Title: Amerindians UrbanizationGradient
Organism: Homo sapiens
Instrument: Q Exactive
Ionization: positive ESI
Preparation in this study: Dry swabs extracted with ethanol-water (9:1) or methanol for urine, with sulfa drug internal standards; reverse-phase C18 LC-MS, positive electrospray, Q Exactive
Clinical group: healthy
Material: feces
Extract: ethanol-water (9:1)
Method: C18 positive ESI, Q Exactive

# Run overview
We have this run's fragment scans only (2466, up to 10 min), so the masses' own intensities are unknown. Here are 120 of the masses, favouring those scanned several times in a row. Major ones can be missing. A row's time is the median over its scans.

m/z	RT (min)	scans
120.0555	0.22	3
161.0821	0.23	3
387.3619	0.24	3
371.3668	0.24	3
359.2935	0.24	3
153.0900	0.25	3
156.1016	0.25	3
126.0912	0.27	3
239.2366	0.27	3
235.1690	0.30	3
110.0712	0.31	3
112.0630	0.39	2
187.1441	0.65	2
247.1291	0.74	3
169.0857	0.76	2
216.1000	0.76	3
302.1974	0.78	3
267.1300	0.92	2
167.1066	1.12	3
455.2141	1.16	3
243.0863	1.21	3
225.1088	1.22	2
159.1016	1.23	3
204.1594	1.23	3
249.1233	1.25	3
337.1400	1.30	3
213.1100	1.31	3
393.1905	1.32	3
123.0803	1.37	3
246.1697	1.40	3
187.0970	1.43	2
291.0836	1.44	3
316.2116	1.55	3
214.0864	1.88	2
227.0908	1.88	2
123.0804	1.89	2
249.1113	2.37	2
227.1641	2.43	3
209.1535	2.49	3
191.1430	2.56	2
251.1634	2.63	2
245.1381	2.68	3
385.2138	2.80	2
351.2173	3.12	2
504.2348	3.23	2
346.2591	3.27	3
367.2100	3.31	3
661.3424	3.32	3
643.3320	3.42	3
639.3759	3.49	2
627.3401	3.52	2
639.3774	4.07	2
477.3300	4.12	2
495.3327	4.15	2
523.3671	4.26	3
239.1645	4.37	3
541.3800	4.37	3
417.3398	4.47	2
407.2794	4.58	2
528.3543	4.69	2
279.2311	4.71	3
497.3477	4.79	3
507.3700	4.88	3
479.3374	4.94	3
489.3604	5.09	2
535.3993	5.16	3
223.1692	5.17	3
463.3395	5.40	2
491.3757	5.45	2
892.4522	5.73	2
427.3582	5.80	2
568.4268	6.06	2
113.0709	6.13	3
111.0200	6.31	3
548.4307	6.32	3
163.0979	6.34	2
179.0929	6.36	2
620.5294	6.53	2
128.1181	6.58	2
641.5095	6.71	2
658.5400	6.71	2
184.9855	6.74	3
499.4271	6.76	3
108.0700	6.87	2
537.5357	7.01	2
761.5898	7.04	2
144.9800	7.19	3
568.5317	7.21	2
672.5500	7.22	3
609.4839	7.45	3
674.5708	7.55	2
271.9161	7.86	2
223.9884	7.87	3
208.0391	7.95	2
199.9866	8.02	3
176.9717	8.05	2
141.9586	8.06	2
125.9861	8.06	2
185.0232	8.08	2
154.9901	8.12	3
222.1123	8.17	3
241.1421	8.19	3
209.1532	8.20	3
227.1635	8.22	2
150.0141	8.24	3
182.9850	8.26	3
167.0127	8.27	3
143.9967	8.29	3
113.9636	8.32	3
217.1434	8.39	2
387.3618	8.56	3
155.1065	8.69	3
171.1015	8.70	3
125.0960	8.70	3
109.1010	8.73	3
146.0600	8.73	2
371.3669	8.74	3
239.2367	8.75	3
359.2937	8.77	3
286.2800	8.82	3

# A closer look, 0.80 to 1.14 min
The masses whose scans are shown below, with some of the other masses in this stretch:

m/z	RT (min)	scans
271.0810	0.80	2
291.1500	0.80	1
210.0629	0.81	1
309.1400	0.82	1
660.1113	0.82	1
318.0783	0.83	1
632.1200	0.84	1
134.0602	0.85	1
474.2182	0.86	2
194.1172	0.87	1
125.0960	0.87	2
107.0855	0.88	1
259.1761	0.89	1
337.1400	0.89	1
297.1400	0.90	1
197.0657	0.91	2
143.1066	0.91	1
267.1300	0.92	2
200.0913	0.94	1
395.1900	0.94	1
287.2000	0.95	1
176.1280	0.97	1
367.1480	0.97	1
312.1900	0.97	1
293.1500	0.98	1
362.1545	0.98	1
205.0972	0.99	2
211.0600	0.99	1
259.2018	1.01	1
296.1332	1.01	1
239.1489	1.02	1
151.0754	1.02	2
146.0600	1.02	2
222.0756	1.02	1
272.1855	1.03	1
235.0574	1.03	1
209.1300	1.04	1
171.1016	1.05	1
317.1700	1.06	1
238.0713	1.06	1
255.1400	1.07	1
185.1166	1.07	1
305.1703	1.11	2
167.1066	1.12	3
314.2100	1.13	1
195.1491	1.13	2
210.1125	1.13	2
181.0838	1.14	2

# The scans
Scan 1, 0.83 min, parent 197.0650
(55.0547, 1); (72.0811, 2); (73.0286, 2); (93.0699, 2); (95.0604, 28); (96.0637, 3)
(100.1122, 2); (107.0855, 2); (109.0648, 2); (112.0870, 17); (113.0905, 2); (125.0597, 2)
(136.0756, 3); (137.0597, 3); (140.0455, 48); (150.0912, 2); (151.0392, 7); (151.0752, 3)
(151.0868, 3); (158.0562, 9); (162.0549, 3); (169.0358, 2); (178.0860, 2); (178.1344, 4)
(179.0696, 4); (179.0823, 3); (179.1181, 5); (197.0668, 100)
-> Small ions: 95.0604 C5H7N2+.

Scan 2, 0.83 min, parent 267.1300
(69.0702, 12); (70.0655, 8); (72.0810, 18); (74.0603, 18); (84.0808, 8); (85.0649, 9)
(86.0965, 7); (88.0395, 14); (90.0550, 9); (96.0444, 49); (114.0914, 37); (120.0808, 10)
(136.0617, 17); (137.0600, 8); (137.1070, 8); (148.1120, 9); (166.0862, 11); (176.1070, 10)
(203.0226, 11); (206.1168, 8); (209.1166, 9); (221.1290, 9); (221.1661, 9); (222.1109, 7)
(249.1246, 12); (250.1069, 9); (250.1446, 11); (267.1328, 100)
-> Small ions: 137.1070 C8H13N2+, 90.0550 C3H8NO2+, 88.0395 C3H6NO2+, 86.0965 C5H12N+, 84.0808 C5H10N+, 74.0603 C3H8NO+, 72.0810 C4H10N+, 70.0655 C4H8N+, 69.0702 C5H9+. Commonly read as 86.0965 (leucine or isoleucine immonium), 84.0808 (lysine or pipecolate immonium), 70.0655 (proline immonium), though other structures fit. Candidate ion formulas, none certain: C8H19N4O6+, score 0.25.

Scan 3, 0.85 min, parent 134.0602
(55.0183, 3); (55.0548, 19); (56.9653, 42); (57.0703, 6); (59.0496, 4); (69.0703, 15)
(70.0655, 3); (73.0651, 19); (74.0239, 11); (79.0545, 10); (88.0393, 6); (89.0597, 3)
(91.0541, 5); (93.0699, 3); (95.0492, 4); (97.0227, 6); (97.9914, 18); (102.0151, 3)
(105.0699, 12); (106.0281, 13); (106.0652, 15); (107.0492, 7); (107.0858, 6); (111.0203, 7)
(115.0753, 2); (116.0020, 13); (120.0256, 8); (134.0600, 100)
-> Ion formula probably C8H8NO+.

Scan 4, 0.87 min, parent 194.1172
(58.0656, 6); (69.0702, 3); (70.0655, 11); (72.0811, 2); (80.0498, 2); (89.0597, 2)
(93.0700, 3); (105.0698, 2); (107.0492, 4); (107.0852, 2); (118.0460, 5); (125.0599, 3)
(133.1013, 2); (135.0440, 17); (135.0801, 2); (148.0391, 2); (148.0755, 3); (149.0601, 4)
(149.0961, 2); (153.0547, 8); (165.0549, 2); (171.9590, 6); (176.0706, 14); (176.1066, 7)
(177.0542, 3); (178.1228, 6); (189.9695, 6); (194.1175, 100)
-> Ion C11H16NO2+, likely [M+H]+ of C11H15NO2; structure open.
Assigned peaks: m/z 194.1175 C11H16NO2+ precursor | m/z 176.1066 C11H14NO+ (H2O lost) | m/z 149.0961 C10H13O+ (CH3NO lost) | m/z 149.0601 C9H9O2+ (C2H7N lost) | m/z 148.0755 C9H10NO+ (C2H6O lost) | m/z 135.0801 C9H11O+ (C2H5NO lost) | m/z 135.0440 C8H7O2+ (C3H9N lost) | m/z 125.0599 C7H9O2+ (C4H7N lost) | m/z 107.0852 C8H11+ (C3H5NO2 lost) | m/z 107.0492 C7H7O+ (C4H9NO lost) | m/z 105.0698 C8H9+ (C3H7NO2 lost) | m/z 93.0700 C7H9+ | m/z 80.0498 C5H6N+ | m/z 72.0811 C4H10N+ | m/z 70.0655 C4H8N+ | m/z 69.0702 C5H9+ | m/z 58.0656 C3H8N+

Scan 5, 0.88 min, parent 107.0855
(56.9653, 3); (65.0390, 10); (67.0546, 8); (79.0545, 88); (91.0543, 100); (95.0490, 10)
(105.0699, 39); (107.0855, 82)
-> Ion formula C8H11+; adduct and structure open.
Candidates for C8H12O [M+H-H2O]+, with the chance of each: 2,5-dimethylcyclohexa-2,4-dien-1-ol, CC1=CC=C(C)C(O)C1, p=7% | 1,5-dimethylcyclohexa-2,4-dien-1-ol, CC1=CC=CC(C)(O)C1, p=6% | 1,4-dimethylcyclohexa-2,4-dien-1-ol, CC1=CCC(C)(O)C=C1, p=5% | something else, p=82%
Assigned peaks: m/z 107.0855 C8H11+ precursor | m/z 91.0543 C7H7+ (CH4 lost) | m/z 79.0545 C6H7+ (C2H4 lost) | m/z 67.0546 C5H7+ (C3H4 lost) | m/z 65.0390 C5H5+ (C3H6 lost)

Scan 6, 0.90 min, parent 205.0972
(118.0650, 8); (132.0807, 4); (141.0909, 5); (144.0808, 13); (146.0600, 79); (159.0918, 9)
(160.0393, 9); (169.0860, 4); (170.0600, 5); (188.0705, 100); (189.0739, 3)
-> [M+H]+, C11H12N2O2, c1cccc2c(CC(N)C(=O)O)c[nH]c12, Tryptophan [level 2] Ambiguous: O=C(O)CNCc1c[nH]c2ccccc12 fits too. Belongs to Organoheterocyclic compounds / Indoles and derivatives.
Assigned peaks: m/z 188.0705 C11H10NO2+ (NH3 lost) | m/z 170.0600 C11H8NO+ (H2O + NH3 lost) | m/z 159.0918 C10H11N2+ (CH2O2 lost) | m/z 146.0600 C9H8NO+ (C2H5NO lost) | m/z 144.0808 C10H10N+ (CH3NO2 lost) | m/z 132.0807 C9H10N+ (C2H3NO2 lost) | m/z 118.0650 C8H8N+ (C3H5NO2 lost)

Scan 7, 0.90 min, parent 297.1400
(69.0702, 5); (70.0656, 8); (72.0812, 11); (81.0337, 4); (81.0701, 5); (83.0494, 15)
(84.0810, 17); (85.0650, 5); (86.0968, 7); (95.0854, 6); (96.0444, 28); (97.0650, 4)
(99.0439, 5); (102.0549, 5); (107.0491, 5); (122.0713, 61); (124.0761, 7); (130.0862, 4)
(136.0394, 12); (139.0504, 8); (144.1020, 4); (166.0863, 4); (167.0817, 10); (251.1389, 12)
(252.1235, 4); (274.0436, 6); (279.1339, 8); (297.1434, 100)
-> Small ions: 124.0761 C7H10NO+, 102.0549 C4H8NO2+, 95.0854 C7H11+, 86.0968 C5H12N+, 84.0810 C5H10N+, 81.0701 C6H9+, 72.0812 C4H10N+, 70.0656 C4H8N+, 69.0702 C5H9+. Commonly read as 84.0810 (lysine or pipecolate immonium), though other structures fit.

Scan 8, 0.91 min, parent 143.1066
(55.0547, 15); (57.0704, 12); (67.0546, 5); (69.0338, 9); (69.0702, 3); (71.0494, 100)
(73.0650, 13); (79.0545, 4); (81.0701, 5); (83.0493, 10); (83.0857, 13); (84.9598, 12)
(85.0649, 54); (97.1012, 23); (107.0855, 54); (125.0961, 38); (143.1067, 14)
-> Ion formula C8H15O2+; adduct and structure open.
Assigned peaks: m/z 143.1067 C8H15O2+ precursor | m/z 125.0961 C8H13O+ (H2O lost) | m/z 107.0855 C8H11+ (2 H2O lost) | m/z 97.1012 C7H13+ (CH2O2 lost) | m/z 85.0649 C5H9O+ (C3H6O lost) | m/z 83.0857 C6H11+ (C2H4O2 lost) | m/z 83.0493 C5H7O+ (C3H8O lost) | m/z 81.0701 C6H9+ (C2H6O2 lost) | m/z 79.0545 C6H7+ | m/z 73.0650 C4H9O+ (C4H6O lost) | m/z 71.0494 C4H7O+ (C4H8O lost) | m/z 69.0338 C4H5O+ (C4H10O lost) | m/z 67.0546 C5H7+ (C3H8O2 lost) | m/z 57.0704 C4H9+ (C4H6O2 lost) | m/z 55.0547 C4H7+ (C4H8O2 lost)

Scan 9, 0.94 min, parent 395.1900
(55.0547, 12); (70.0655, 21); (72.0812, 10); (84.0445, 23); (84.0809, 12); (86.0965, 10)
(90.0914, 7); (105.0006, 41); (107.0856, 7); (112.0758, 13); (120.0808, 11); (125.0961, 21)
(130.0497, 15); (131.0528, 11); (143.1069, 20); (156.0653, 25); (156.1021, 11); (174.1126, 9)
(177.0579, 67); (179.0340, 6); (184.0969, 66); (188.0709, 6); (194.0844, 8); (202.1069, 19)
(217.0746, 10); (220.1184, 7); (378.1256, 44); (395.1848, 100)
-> Small ions: 130.0497 C5H8NO3+, 120.0808 C8H10N+, 107.0856 C8H11+, 90.0914 C4H12NO+, 86.0965 C5H12N+, 84.0809 C5H10N+, 84.0445 C4H6NO+, 72.0812 C4H10N+, 70.0655 C4H8N+, 55.0547 C4H7+. Commonly read as 120.0808 (phenylalanine immonium), 86.0965 (leucine or isoleucine immonium), 84.0809 (lysine or pipecolate immonium), though other structures fit.

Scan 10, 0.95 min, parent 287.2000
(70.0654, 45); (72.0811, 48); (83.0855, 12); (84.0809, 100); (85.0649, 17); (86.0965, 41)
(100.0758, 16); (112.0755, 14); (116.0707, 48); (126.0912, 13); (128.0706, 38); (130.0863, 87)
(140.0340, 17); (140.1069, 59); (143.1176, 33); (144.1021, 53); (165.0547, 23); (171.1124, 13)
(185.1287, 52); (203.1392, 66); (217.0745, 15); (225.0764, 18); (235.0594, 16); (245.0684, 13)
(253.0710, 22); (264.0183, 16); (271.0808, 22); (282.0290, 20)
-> The ion at 144.1021 would be the monomer if this is a proton-bound dimer. Small ions: 86.0965 C5H12N+, 84.0809 C5H10N+, 83.0855 C6H11+, 72.0811 C4H10N+, 70.0654 C4H8N+. Commonly read as 86.0965 (leucine or isoleucine immonium), 84.0809 (lysine or pipecolate immonium), 70.0654 (proline immonium), though other structures fit.

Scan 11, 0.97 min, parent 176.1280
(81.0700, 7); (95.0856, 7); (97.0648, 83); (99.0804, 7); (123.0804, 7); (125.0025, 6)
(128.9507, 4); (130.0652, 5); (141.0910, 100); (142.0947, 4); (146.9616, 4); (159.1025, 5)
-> Ion C8H18NO3+, likely [M+NH4]+ of C8H14O3; structure open.
Candidates for C8H14O3 [M+NH4]+, with the chance of each: 5-ethyl-5-[(1R)-1-hydroxyethyl]oxolan-2-one, CCC1(C(C)O)CCC(=O)O1, p=5% | 4-ethyl-5-oxohexanoic acid, CCC(CCC(=O)O)C(C)=O, p=5% | 6-(1-hydroxyethyl)-5-methyloxan-2-one, CC(O)C1OC(=O)CCC1C, p=4% | something else, p=86%
Assigned peaks: m/z 159.1025 C8H15O3+ (NH3 lost) | m/z 141.0910 C8H13O2+ (H2O + NH3 lost) | m/z 123.0804 C8H11O+ (2 H2O + NH3 lost) | m/z 99.0804 C6H11O+ (C2H7NO2 lost) | m/z 97.0648 C6H9O+ | m/z 95.0856 C7H11+ | m/z 81.0700 C6H9+

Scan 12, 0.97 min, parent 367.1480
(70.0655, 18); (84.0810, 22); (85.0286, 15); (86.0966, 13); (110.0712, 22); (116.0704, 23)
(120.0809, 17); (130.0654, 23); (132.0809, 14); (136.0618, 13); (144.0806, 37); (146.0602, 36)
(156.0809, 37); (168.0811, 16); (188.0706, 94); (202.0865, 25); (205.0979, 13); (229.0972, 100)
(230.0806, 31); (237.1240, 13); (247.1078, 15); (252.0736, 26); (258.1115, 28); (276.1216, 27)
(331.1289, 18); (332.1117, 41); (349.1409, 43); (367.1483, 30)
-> [M+H]+ of C17H22N2O7; probably 1-beta-D-Glucopyranosyl-L-tryptophan, NC(Cc1cn(C2OC(CO)C(O)C(O)C2O)c2ccccc12)C(=O)O or a near isomer.
Assigned peaks: m/z 367.1483 C17H23N2O7+ precursor | m/z 349.1409 C17H21N2O6+ (H2O lost) | m/z 332.1117 C17H18NO6+ (H2O + NH3 lost) | m/z 331.1289 C17H19N2O5+ (2 H2O lost) | m/z 276.1216 C15H18NO4+ (C2H5NO3 lost) | m/z 258.1115 C15H16NO3+ | m/z 252.0736 C11H12N2O5+• | m/z 247.1078 C13H15N2O3+ | m/z 237.1240 C12H17N2O3+ | m/z 230.0806 C13H12NO3+ | m/z 229.0972 C13H13N2O2+ | m/z 205.0979 C11H13N2O2+ | m/z 202.0865 C12H12NO2+ | m/z 188.0706 C11H10NO2+ | m/z 168.0811 C12H10N+ | m/z 156.0809 C11H10N+ | m/z 146.0602 C9H8NO+ | m/z 144.0806 C10H10N+ | m/z 132.0809 C9H10N+ | m/z 130.0654 C9H8N+ | m/z 120.0809 C8H10N+ | m/z 116.0704 C5H10NO2+ | m/z 86.0966 C5H12N+ | m/z 85.0286 C4H5O2+ | m/z 84.0810 C5H10N+ | m/z 70.0655 C4H8N+

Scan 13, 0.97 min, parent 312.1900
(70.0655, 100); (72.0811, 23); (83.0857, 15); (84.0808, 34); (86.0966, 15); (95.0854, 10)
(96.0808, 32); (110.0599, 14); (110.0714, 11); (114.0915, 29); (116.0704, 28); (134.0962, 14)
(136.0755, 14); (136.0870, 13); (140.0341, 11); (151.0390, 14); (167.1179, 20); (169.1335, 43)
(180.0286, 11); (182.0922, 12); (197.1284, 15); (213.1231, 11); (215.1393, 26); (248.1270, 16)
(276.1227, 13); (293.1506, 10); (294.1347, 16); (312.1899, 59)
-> Tentatively Val-pro-pro, CC(C)C(N)C(=O)N1CCCC1C(=O)N1CCCC1C(=O)O or a related isomer (C15H25N3O4, [M+H]+).
Assigned peaks: m/z 312.1899 C15H26N3O4+ precursor | m/z 248.1270 C14H18NO3+ | m/z 215.1393 C10H19N2O3+ (C5H7NO lost) | m/z 213.1231 C10H17N2O3+ (C5H9NO lost) | m/z 197.1284 C10H17N2O2+ | m/z 182.0922 C8H12N3O2+ | m/z 169.1335 C9H17N2O+ | m/z 167.1179 C9H15N2O+ | m/z 151.0390 C8H7O3+ | m/z 140.0341 C6H6NO3+ | m/z 136.0870 C7H10N3+ | m/z 136.0755 C8H10NO+ | m/z 134.0962 C9H12N+ | m/z 116.0704 C5H10NO2+ | m/z 114.0915 C6H12NO+ | m/z 110.0714 C5H8N3+ | m/z 110.0599 C6H8NO+ | m/z 96.0808 C6H10N+ | m/z 95.0854 C7H11+ | m/z 86.0966 C5H12N+ | m/z 84.0808 C5H10N+ | m/z 83.0857 C6H11+ | m/z 72.0811 C4H10N+ | m/z 70.0655 C4H8N+

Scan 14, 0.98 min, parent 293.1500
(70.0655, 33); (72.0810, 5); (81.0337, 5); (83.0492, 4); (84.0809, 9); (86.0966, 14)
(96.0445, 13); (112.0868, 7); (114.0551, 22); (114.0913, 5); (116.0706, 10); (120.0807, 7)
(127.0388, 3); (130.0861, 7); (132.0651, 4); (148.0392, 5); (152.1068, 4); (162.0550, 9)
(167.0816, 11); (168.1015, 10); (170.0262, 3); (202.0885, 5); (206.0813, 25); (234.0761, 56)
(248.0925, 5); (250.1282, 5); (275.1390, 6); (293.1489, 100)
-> Ion formula probably C15H21N2O4+.
Assigned peaks: m/z 293.1489 C15H21N2O4+ precursor | m/z 275.1390 C15H19N2O3+ (H2O lost) | m/z 248.0925 C13H14NO4+ (C2H7N lost) | m/z 234.0761 C12H12NO4+ (C3H9N lost) | m/z 206.0813 C11H12NO3+ (C4H9NO lost) | m/z 168.1015 C9H14NO2+ | m/z 167.0816 C8H11N2O2+ | m/z 162.0550 C9H8NO2+ | m/z 152.1068 C9H14NO+ | m/z 148.0392 C8H6NO2+ | m/z 132.0651 C5H10NO3+ | m/z 130.0861 C6H12NO2+ | m/z 127.0388 C6H7O3+ | m/z 120.0807 C8H10N+ | m/z 116.0706 C5H10NO2+ | m/z 114.0913 C6H12NO+ | m/z 114.0551 C5H8NO2+ | m/z 96.0445 C5H6NO+ | m/z 86.0966 C5H12N+ | m/z 84.0809 C5H10N+ | m/z 83.0492 C5H7O+ | m/z 81.0337 C5H5O+ | m/z 72.0810 C4H10N+ | m/z 70.0655 C4H8N+

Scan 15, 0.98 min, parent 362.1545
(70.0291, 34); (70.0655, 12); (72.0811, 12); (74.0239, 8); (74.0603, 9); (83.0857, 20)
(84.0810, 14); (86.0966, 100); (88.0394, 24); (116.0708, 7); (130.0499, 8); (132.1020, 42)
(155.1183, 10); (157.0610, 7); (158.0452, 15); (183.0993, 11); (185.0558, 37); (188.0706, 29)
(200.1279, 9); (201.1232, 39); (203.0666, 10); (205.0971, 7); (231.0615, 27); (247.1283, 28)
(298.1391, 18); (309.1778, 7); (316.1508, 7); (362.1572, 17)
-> Ion C14H24N3O8+, likely [M+H]+ of C14H23N3O8; structure open.
Candidates for C14H23N3O8 [M+H]+, with the chance of each: Asp-Asp-Leu, CC(C)CC(NC(=O)C(CC(=O)O)NC(=O)C(N)CC(=O)O)C(=O)O, p=10% | Asp-Asp-Ile, CCC(C)C(NC(=O)C(CC(=O)O)NC(=O)C(N)CC(=O)O)C(=O)O, p=10% | something else, p=80%
Assigned peaks: m/z 362.1572 C14H24N3O8+ precursor | m/z 316.1508 C13H22N3O6+ (CH2O2 lost) | m/z 298.1391 C13H20N3O5+ (CH2O2 + H2O lost) | m/z 247.1283 C10H19N2O5+ | m/z 231.0615 C8H11N2O6+ | m/z 205.0971 C11H13N2O2+ | m/z 203.0666 C7H11N2O5+ | m/z 201.1232 C9H17N2O3+ | m/z 200.1279 C10H18NO3+ | m/z 188.0706 C11H10NO2+ | m/z 185.0558 C7H9N2O4+ | m/z 183.0993 C8H13N3O2+• | m/z 158.0452 C6H8NO4+ | m/z 157.0610 C6H9N2O3+ | m/z 155.1183 C8H15N2O+ | m/z 132.1020 C6H14NO2+ | m/z 130.0499 C5H8NO3+ | m/z 116.0708 C5H10NO2+ | m/z 88.0394 C3H6NO2+ | m/z 86.0966 C5H12N+ | m/z 84.0810 C5H10N+ | m/z 83.0857 C6H11+ | m/z 74.0603 C3H8NO+ | m/z 74.0239 C2H4NO2+ | m/z 72.0811 C4H10N+ | m/z 70.0655 C4H8N+ | m/z 70.0291 C3H4NO+

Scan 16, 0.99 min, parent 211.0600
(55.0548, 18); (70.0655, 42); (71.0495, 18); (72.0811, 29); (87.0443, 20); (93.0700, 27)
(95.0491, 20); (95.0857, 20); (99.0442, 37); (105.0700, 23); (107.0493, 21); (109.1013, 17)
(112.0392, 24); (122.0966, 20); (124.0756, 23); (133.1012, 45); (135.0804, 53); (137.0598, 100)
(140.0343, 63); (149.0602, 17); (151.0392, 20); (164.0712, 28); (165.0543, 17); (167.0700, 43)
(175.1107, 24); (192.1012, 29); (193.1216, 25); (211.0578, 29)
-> Neutral losses: CO2 to 167.0700, CH2O2 to 165.0543, C2H4O2 to 151.0392, C2H2O3 to 137.0598. Small ions: 140.0343 C6H6NO3+, 105.0700 C8H9+, 93.0700 C7H9+, 87.0443 C4H7O2+, 71.0495 C4H7O+, 55.0548 C4H7+.

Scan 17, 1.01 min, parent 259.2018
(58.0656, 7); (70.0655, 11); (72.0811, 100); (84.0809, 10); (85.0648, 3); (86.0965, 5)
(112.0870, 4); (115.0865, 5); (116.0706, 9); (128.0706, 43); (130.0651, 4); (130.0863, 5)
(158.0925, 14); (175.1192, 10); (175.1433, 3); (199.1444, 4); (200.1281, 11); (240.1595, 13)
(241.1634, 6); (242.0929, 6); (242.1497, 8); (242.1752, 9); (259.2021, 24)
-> Ion C13H27N2O3+, likely [M+H]+ of C13H26N2O3; structure open.
Candidates for C13H26N2O3 [M+H]+, with the chance of each: NCCCCNC(=O)CCCCCCCC(=O)O (in silico), p=15% | something else, p=85%
Assigned peaks: m/z 259.2021 C13H27N2O3+ precursor | m/z 242.1752 C13H24NO3+ (NH3 lost) | m/z 200.1281 C10H18NO3+ (C3H9N lost) | m/z 130.0863 C6H12NO2+ | m/z 130.0651 C9H8N+ | m/z 128.0706 C6H10NO2+ | m/z 116.0706 C5H10NO2+ | m/z 115.0865 C5H11N2O+ | m/z 86.0965 C5H12N+ | m/z 84.0809 C5H10N+ | m/z 72.0811 C4H10N+ | m/z 70.0655 C4H8N+ | m/z 58.0656 C3H8N+

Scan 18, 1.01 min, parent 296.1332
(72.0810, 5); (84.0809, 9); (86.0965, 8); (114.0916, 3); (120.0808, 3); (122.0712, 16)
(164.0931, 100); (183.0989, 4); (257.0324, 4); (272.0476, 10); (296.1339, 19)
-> Ion formula probably C12H18N5O4+.
Candidates for C12H17N5O4 [M+H]+, with the chance of each: N6,N6-Dimethyladenosine, CN(C)c1ncnc2c1ncn2C1OC(CO)C(O)C1O, p=13% | something else, p=87%
Assigned peaks: m/z 296.1339 C12H18N5O4+ precursor | m/z 164.0931 C7H10N5+ | m/z 122.0712 C6H8N3+ | m/z 86.0965 C5H12N+ | m/z 84.0809 C5H10N+ | m/z 72.0810 C4H10N+

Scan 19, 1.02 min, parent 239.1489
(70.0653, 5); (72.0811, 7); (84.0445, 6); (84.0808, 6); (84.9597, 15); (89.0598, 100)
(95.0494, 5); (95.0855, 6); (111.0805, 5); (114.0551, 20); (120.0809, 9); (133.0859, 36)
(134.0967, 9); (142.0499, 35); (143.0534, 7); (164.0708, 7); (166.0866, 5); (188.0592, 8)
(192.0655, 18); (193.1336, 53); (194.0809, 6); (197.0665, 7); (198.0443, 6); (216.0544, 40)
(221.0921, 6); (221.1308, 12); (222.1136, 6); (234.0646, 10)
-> Small ions: 134.0967 C9H12N+, 120.0809 C8H10N+, 114.0551 C5H8NO2+, 89.0598 C4H9O2+, 84.0808 C5H10N+, 84.0445 C4H6NO+, 72.0811 C4H10N+, 70.0653 C4H8N+. Commonly read as 89.0598 (polyethylene glycol unit), though other structures fit.

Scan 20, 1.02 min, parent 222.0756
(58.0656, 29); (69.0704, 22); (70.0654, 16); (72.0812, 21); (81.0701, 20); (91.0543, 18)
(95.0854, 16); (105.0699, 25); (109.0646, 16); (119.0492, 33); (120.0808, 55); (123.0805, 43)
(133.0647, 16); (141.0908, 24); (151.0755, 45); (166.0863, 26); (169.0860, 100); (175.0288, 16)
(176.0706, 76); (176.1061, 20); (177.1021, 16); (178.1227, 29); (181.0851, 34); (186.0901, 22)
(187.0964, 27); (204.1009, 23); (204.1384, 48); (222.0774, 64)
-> Ion C11H12NO4+, likely [M+H]+ of C11H11NO4; structure open.
Candidates for C11H11NO4 [M+H]+, with the chance of each: 2-(oxaldehydoylamino)-3-phenylpropanoic acid, O=CC(=O)NC(Cc1ccccc1)C(=O)O, p=21% | something else, p=79%
Assigned peaks: m/z 222.0774 C11H12NO4+ precursor | m/z 176.0706 C10H10NO2+ (CH2O2 lost) | m/z 166.0863 C9H12NO2+ (C2O2 lost) | m/z 151.0755 C9H11O2+ (C2HNO2 lost) | m/z 133.0647 C9H9O+ (C2H3NO3 lost) | m/z 123.0805 C8H11O+ (C3HNO3 lost) | m/z 120.0808 C8H10N+ | m/z 119.0492 C8H7O+ | m/z 109.0646 C7H9O+ | m/z 105.0699 C8H9+ | m/z 91.0543 C7H7+ | m/z 81.0701 C6H9+ | m/z 70.0654 C4H8N+ | m/z 69.0704 C5H9+ | m/z 58.0656 C3H8N+

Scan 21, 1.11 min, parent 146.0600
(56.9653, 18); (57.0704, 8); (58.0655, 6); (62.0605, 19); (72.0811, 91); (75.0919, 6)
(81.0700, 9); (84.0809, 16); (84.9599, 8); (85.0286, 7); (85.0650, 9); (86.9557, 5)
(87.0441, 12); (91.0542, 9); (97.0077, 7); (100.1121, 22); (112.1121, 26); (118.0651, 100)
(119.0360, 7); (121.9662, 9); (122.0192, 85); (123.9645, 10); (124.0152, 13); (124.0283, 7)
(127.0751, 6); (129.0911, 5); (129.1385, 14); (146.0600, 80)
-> Ion formula probably C9H8NO+. A better scan would help confirm this. Much of the strong signal is not assigned to this ion.

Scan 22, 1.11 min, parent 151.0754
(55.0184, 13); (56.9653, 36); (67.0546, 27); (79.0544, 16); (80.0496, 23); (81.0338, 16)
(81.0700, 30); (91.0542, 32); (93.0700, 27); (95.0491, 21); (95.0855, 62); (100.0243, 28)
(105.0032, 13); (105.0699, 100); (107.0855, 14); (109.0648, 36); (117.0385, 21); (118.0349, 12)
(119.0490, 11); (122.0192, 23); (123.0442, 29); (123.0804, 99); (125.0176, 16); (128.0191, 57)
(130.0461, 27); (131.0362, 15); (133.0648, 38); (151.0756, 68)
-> Ion formula C9H11O2+; adduct and structure open.
Candidates for C9H12O3 [M+H-H2O]+, with the chance of each: 4-(cyclopenten-1-yl)-4-oxobutanoic acid, O=C(O)CCC(=O)C1=CCCC1, p=12% | 3-(4-oxocyclohex-2-en-1-yl)propanoic acid, O=C(O)CCC1C=CC(=O)CC1, p=8% | something else, p=80%
Assigned peaks: m/z 151.0756 C9H11O2+ precursor | m/z 133.0648 C9H9O+ (H2O lost) | m/z 123.0804 C8H11O+ (CO lost) | m/z 123.0442 C7H7O2+ (C2H4 lost) | m/z 119.0490 C8H7O+ (CH4O lost) | m/z 109.0648 C7H9O+ (C2H2O lost) | m/z 107.0855 C8H11+ (CO2 lost) | m/z 105.0699 C8H9+ (CH2O2 lost) | m/z 95.0855 C7H11+ (C2O2 lost) | m/z 95.0491 C6H7O+ (C3H4O lost) | m/z 93.0700 C7H9+ (C2H2O2 lost) | m/z 91.0542 C7H7+ (C2H4O2 lost) | m/z 81.0700 C6H9+ (C3H2O2 lost) | m/z 81.0338 C5H5O+ (C4H6O lost) | m/z 79.0544 C6H7+ (C3H4O2 lost) | m/z 67.0546 C5H7+ (C4H4O2 lost) | m/z 55.0184 C3H3O+ (C6H8O lost)

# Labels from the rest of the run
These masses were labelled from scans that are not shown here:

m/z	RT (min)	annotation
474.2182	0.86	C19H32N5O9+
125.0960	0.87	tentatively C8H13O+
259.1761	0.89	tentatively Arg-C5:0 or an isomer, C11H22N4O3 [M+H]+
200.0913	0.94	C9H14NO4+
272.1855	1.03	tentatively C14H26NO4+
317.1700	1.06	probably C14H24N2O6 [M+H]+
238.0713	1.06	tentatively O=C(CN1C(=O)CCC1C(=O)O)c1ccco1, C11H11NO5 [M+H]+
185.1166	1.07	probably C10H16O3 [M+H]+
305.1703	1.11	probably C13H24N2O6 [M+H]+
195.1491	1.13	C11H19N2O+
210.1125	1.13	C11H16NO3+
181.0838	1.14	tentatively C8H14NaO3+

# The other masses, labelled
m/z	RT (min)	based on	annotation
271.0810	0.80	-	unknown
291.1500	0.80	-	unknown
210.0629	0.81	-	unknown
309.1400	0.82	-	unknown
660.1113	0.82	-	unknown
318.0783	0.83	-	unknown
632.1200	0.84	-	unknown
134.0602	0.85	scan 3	tentatively C8H8NO+
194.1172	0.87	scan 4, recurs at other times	probably C11H15NO2 [M+H]+ (perhaps background, or a peak's tail)
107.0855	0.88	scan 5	C8H11+
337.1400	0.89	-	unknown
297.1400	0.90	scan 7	unknown
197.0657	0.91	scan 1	unknown
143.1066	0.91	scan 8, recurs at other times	C8H15O2+ (perhaps background, or a peak's tail)
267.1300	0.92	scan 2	unknown
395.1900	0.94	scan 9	unknown
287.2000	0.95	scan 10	unknown
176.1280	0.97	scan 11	probably C8H14O3 [M+NH4]+
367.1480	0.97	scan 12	likely 1-beta-D-Glucopyranosyl-L-tryptophan or an isomer, C17H22N2O7 [M+H]+
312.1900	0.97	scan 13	tentatively Val-pro-pro or an isomer, C15H25N3O4 [M+H]+
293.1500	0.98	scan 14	tentatively C15H21N2O4+
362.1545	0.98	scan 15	probably C14H23N3O8 [M+H]+
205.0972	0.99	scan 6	putatively Tryptophan or an isomer, C11H12N2O2 [M+H]+
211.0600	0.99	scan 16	unknown
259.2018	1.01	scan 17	probably C13H26N2O3 [M+H]+
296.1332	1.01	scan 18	tentatively C12H18N5O4+
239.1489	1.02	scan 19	unknown
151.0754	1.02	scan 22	C9H11O2+
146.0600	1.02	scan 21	tentatively C9H8NO+ (the spectrum may be mixed)
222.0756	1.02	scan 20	probably C11H11NO4 [M+H]+
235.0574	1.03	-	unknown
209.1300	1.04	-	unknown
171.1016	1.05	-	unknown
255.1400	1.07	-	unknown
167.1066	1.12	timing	probably [M+H-H2O]+ of the molecule that gives 185.1166 (C10H16O3)
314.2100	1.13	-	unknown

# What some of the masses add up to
- At 1.07 min, 2 masses probably come from one molecule, C10H16O3: 185.1166 [M+H]+ and 167.1066 [M+H-H2O]+.